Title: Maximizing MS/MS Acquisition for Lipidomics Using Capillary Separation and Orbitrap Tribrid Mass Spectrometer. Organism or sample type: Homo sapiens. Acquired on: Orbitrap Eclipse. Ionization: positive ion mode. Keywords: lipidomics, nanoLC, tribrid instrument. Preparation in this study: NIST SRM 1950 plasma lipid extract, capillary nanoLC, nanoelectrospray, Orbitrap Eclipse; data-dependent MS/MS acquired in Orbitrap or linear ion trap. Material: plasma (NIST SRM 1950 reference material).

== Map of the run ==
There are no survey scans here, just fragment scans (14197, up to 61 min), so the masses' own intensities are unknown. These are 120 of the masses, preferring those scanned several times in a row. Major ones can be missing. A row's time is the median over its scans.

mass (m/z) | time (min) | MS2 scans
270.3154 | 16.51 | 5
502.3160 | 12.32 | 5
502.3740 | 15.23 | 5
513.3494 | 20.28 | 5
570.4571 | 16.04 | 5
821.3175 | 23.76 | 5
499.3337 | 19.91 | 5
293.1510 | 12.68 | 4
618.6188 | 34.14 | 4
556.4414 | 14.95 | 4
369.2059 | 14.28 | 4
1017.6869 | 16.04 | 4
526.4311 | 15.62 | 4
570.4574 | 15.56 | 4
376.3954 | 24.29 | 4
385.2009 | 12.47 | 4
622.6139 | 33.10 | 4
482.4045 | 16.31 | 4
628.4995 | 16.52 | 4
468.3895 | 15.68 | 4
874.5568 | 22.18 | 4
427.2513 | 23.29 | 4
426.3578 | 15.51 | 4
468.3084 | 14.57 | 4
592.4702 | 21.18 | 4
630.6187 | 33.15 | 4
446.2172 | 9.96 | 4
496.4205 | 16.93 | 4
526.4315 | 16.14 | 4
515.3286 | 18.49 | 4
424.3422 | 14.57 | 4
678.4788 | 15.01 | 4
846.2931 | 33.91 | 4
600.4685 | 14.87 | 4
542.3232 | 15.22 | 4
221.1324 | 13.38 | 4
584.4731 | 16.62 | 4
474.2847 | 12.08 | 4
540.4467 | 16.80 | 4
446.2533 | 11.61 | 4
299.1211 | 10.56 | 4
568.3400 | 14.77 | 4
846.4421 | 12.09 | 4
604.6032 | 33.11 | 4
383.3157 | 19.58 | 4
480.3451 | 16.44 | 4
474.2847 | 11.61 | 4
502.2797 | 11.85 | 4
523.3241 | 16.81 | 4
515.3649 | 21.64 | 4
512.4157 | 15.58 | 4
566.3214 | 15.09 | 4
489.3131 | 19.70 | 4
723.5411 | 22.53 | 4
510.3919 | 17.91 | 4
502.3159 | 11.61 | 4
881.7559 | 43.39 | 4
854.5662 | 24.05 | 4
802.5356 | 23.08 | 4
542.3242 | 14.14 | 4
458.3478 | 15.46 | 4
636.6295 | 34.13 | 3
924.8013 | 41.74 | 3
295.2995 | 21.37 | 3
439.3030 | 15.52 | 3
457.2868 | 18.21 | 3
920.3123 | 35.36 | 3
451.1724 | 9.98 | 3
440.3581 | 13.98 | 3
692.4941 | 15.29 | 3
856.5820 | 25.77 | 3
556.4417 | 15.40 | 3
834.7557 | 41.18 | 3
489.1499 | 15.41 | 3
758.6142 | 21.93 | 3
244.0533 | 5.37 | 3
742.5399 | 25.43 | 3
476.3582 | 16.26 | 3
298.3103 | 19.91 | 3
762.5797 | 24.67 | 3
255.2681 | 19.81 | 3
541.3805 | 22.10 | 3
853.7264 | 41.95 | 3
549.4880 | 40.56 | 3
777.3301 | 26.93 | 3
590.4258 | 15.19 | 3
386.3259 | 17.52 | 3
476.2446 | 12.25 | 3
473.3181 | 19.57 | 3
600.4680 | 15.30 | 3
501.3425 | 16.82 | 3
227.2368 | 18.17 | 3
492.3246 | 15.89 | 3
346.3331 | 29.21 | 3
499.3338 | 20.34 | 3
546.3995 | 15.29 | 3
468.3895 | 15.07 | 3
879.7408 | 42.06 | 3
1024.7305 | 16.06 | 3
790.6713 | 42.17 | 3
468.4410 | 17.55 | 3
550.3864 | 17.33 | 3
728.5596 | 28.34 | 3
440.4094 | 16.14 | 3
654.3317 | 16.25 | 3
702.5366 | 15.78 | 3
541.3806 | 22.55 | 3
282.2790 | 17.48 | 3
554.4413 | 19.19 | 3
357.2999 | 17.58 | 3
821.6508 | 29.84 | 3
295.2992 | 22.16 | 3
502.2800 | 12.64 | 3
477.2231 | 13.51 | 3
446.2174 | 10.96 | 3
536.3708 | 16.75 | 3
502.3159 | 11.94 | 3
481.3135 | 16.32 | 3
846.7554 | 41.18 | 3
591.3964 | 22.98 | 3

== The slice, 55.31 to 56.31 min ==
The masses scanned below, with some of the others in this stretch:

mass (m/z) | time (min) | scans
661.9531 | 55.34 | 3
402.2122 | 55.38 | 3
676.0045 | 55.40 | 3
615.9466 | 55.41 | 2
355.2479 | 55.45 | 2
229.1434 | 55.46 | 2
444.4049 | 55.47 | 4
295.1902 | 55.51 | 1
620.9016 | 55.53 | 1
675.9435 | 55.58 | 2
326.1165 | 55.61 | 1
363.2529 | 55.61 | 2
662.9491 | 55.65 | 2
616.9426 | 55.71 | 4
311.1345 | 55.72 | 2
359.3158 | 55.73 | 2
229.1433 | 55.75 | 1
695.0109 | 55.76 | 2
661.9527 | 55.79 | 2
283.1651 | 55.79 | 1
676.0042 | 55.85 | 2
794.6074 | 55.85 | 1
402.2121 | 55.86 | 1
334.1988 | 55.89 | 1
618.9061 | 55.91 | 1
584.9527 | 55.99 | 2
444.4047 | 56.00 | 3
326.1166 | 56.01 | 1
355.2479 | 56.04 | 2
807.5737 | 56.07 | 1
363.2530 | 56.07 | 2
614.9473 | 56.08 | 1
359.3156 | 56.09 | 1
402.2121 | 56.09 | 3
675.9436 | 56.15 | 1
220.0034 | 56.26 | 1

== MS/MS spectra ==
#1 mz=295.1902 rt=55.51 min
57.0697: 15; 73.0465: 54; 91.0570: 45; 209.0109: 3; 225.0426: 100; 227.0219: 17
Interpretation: Reads as siloxane background ion. (p = 0.95)

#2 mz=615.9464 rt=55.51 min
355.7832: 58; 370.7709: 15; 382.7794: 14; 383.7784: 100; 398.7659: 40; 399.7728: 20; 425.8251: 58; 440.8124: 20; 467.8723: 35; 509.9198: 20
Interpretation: Reads as inorganic or metal-containing ion. (p = 0.80)

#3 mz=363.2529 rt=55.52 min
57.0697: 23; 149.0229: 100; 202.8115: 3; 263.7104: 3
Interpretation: Tentatively Diheptyl phthalate, CCCCCCCOC(=O)c1ccccc1C(=O)OCCCCCCC or a related isomer (C22H34O4, [M+H]+). (p = 0.52). Class: Benzene and substituted derivatives.
Peak assignments: m/z 57.0697 C4H9+ | m/z 149.0229 C8H5O3+
Possible structures for C22H34O4 [M+H]+ (probability): Diheptyl phthalate, CCCCCCCOC(=O)c1ccccc1C(=O)OCCCCCCC: 0.41 | Diisoheptyl phthalate, CC(C)CCCCOC(=O)c1ccccc1C(=O)OCCCCC(C)C: 0.12 | 2-tetradecoxycarbonylbenzoic acid, CCCCCCCCCCCCCCOC(=O)c1ccccc1C(=O)O: 0.05 | 2-(12-methyltridecoxycarbonyl)benzoic acid, CC(C)CCCCCCCCCCCOC(=O)c1ccccc1C(=O)O: 0.05 | Hexyl octyl phthalate, CCCCCCCCOC(=O)c1ccccc1C(=O)OCCCCCC: 0.04 | other: 0.33

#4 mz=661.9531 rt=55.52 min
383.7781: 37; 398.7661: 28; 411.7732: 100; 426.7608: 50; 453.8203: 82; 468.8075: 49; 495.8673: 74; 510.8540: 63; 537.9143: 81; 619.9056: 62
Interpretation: Reads as inorganic or metal-containing ion. (p = 0.80)

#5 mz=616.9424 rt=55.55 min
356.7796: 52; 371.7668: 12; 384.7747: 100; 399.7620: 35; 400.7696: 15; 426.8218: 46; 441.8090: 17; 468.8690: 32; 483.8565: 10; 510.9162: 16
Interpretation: Reads as inorganic or metal-containing ion. (p = 0.80)

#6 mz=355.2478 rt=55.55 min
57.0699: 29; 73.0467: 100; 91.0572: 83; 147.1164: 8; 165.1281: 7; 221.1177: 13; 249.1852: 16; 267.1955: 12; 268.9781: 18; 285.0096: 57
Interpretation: Reads as siloxane background ion. (p = 0.95)

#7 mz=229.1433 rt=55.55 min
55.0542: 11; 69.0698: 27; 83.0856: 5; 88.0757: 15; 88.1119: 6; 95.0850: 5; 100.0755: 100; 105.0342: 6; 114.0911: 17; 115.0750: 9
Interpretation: Ion formula probably C12H21O4+. Another ion of the same compound would help confirm this. Some main peaks are unassigned, so the spectrum may be mixed.

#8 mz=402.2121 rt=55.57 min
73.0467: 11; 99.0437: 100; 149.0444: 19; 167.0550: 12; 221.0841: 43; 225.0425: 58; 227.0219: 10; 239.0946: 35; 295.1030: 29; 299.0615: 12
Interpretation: Reads as siloxane background ion. (p = 0.95)

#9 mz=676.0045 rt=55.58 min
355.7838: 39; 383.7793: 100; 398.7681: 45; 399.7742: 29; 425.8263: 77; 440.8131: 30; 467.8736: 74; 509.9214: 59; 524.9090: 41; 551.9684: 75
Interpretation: Reads as inorganic or metal-containing ion. (p = 0.80)

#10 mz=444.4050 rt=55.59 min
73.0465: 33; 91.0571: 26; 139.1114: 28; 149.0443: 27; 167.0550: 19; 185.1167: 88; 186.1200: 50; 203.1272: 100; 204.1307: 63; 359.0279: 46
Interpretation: Likely formula C26H50O4 ([M+NH4]+, ion C26H54NO4+). Some main peaks are unassigned, so the spectrum may be mixed.

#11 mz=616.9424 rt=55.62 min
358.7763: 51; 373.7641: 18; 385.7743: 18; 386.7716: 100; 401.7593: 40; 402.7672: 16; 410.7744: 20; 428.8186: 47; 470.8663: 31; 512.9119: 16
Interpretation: Reads as inorganic or metal-containing ion. (p = 0.80)

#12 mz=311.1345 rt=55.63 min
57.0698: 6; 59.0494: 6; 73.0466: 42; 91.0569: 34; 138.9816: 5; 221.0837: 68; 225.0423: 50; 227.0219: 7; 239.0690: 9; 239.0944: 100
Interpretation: Reads as siloxane background ion. (p = 0.95)

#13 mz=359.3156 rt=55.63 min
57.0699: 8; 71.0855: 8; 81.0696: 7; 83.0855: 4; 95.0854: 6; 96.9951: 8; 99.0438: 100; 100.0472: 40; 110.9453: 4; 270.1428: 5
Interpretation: Probably MG 18:0, C21H42O4, as [M+H]+. (p = 0.74).
Peak assignments: m/z 57.0699 C4H9+ | m/z 71.0855 C5H11+ | m/z 81.0696 C6H9+ | m/z 83.0855 C6H11+ | m/z 95.0854 C7H11+ | m/z 99.0438 C5H7O2+

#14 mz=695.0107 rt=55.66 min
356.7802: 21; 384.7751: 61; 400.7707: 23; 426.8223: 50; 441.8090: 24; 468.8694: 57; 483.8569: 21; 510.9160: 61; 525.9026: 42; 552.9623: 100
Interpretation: Reads as inorganic or metal-containing ion. (p = 0.80)

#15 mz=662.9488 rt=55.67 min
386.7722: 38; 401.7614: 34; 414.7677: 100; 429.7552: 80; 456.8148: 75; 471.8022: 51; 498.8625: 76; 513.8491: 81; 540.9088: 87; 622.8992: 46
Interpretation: Reads as inorganic or metal-containing ion. (p = 0.80)

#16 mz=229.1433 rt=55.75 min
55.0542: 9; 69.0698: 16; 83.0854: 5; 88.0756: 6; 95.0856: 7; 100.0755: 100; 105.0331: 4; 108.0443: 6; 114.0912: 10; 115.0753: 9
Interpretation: Ion formula probably C12H21O4+. Another ion of the same compound would help confirm this. Some main peaks are unassigned, so the spectrum may be mixed.

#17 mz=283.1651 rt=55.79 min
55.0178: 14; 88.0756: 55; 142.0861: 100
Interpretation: Ion formula probably C14H23N2O4+. (p = 0.74).
Peak assignments: m/z 55.0178 C3H3O+ | m/z 88.0756 C4H10NO+ | m/z 142.0861 C7H12NO2+

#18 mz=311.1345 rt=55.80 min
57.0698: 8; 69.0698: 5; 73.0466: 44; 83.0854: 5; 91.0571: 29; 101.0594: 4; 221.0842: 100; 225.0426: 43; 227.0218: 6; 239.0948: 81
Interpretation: Reads as siloxane background ion. (p = 0.95)

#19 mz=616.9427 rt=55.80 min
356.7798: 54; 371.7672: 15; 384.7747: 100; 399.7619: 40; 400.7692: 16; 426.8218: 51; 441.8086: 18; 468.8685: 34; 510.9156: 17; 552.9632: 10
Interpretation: Reads as inorganic or metal-containing ion. (p = 0.80)

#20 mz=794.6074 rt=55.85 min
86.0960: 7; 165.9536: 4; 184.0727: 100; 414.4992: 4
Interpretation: Likely formula C46H84NO7P ([M+H]+, ion C46H85NO7P+). (p = 0.88).
Peak assignments: m/z 86.0960 C5H12N+ | m/z 184.0727 C5H15NO4P+

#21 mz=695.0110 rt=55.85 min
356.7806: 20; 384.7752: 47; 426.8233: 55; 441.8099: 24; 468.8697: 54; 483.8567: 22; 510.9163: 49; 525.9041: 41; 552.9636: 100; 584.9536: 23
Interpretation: Reads as inorganic or metal-containing ion. (p = 0.80)

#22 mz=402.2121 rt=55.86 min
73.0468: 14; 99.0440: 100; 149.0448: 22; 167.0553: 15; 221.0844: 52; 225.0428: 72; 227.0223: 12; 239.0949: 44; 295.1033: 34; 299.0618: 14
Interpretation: Reads as siloxane background ion. (p = 0.95)

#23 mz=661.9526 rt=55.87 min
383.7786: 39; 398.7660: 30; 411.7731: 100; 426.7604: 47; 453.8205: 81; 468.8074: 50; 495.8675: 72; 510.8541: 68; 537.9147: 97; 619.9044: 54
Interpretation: Reads as inorganic or metal-containing ion. (p = 0.80)

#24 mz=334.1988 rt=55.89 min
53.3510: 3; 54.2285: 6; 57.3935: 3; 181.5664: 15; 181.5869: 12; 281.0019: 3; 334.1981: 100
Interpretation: Ion formula probably C17H29NNaO4+. Another ion of the same compound would help confirm this.

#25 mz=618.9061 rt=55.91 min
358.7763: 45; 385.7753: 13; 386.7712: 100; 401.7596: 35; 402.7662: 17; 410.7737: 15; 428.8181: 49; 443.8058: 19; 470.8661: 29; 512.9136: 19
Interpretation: Reads as inorganic or metal-containing ion. (p = 0.80)

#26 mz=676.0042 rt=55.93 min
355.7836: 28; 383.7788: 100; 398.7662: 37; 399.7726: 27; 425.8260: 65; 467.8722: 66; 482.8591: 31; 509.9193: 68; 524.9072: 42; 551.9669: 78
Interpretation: Reads as inorganic or metal-containing ion. (p = 0.80)

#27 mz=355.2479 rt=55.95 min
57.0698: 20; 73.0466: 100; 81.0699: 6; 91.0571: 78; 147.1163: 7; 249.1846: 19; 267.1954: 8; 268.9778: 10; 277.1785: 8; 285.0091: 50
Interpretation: Reads as siloxane background ion. (p = 0.95)

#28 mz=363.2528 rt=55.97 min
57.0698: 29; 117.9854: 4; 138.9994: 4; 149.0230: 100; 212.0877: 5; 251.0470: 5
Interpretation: Tentatively Diheptyl phthalate, CCCCCCCOC(=O)c1ccccc1C(=O)OCCCCCCC or a related isomer (C22H34O4, [M+H]+). (p = 0.64). Class: Benzene and substituted derivatives.
Peak assignments: m/z 57.0698 C4H9+ | m/z 149.0230 C8H5O3+

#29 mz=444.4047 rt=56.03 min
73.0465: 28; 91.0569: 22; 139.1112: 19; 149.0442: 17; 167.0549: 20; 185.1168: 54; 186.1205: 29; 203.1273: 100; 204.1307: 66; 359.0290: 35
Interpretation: Likely formula C26H50O4 ([M+NH4]+, ion C26H54NO4+). Some main peaks are unassigned, so the spectrum may be mixed.

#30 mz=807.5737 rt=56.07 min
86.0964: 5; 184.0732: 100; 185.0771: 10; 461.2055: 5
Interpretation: Probably PC 38:6, C46H80NO8P, as [M+H]+. What was isolated is the M+1 isotope of that ion. (p = 0.70)

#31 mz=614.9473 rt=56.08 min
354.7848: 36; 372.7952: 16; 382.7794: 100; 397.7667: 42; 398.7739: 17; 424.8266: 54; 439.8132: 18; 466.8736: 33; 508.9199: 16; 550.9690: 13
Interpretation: Reads as inorganic or metal-containing ion. (p = 0.80)

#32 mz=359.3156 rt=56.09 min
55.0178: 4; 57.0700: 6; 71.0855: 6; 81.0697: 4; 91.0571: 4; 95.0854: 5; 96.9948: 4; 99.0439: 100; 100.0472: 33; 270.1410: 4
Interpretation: Probably MG 18:0, C21H42O4, as [M+H]+. (p = 0.74).
Peak assignments: m/z 57.0700 C4H9+ | m/z 71.0855 C5H11+ | m/z 95.0854 C7H11+ | m/z 99.0439 C5H7O2+

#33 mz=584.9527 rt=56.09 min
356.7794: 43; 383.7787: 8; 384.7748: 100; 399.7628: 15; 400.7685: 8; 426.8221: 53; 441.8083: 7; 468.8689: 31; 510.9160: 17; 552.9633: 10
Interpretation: Reads as inorganic or metal-containing ion. (p = 0.80)

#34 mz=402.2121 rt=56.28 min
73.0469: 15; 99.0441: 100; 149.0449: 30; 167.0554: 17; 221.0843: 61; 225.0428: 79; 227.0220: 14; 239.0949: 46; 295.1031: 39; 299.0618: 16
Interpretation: Reads as siloxane background ion. (p = 0.95)

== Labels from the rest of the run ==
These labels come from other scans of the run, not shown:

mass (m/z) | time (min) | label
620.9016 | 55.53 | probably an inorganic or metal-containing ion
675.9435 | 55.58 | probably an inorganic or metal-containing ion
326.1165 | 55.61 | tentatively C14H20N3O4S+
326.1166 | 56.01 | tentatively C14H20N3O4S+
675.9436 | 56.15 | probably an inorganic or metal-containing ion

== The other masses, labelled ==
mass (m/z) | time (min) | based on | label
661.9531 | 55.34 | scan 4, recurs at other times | probably an inorganic or metal-containing ion (perhaps background, or a peak's tail)
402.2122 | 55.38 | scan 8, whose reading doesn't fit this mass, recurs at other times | unknown (perhaps background, or a peak's tail)
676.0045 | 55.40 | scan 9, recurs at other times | probably an inorganic or metal-containing ion (perhaps background, or a peak's tail)
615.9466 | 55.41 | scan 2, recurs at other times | probably an inorganic or metal-containing ion (perhaps background, or a peak's tail)
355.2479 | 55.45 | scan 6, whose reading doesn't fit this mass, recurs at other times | unknown (perhaps background, or a peak's tail)
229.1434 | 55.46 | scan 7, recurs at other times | tentatively C12H21O4+ (the spectrum may be mixed) (perhaps background, or a peak's tail)
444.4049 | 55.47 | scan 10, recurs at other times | probably C26H50O4 [M+NH4]+ (the spectrum may be mixed) (perhaps background, or a peak's tail)
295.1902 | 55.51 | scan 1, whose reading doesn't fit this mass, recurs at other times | unknown (perhaps background, or a peak's tail)
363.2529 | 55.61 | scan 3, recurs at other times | tentatively Diheptyl phthalate or an isomer, C22H34O4 [M+H]+, usually a lab contaminant (perhaps background, or a peak's tail)
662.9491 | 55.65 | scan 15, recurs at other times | probably an inorganic or metal-containing ion (perhaps background, or a peak's tail)
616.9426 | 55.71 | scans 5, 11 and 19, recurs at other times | probably an inorganic or metal-containing ion (perhaps background, or a peak's tail)
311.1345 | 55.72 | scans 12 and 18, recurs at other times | probably a siloxane background ion (perhaps background, or a peak's tail)
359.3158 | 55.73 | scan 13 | likely MG 18:0, C21H42O4 [M+H]+
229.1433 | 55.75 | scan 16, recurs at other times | tentatively C12H21O4+ (the spectrum may be mixed) (perhaps background, or a peak's tail)
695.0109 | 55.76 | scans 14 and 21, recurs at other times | probably an inorganic or metal-containing ion (perhaps background, or a peak's tail)
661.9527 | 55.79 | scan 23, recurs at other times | probably an inorganic or metal-containing ion (perhaps background, or a peak's tail)
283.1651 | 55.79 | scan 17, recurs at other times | tentatively C14H23N2O4+ (perhaps background, or a peak's tail)
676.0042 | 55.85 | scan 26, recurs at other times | probably an inorganic or metal-containing ion (perhaps background, or a peak's tail)
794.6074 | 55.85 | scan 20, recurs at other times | probably C46H84NO7P [M+H]+ (perhaps background, or a peak's tail)
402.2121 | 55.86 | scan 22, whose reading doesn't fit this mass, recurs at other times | unknown (perhaps background, or a peak's tail)
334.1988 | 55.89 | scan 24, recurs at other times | tentatively C17H29NNaO4+ (perhaps background, or a peak's tail)
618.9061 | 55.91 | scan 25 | probably an inorganic or metal-containing ion
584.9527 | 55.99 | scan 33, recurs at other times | probably an inorganic or metal-containing ion (perhaps background, or a peak's tail)
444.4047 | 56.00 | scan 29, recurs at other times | probably C26H50O4 [M+NH4]+ (the spectrum may be mixed) (perhaps background, or a peak's tail)
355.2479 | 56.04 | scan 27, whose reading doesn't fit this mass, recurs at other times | unknown (perhaps background, or a peak's tail)
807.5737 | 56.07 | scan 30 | perhaps an isotope peak of C46H81NO8P+
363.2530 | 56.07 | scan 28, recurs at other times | tentatively Diheptyl phthalate or an isomer, C22H34O4 [M+H]+, usually a lab contaminant (perhaps background, or a peak's tail)
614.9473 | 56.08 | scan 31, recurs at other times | probably an inorganic or metal-containing ion (perhaps background, or a peak's tail)
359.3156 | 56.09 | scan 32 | likely MG 18:0, C21H42O4 [M+H]+
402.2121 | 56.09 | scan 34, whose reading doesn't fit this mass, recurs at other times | unknown (perhaps background, or a peak's tail)
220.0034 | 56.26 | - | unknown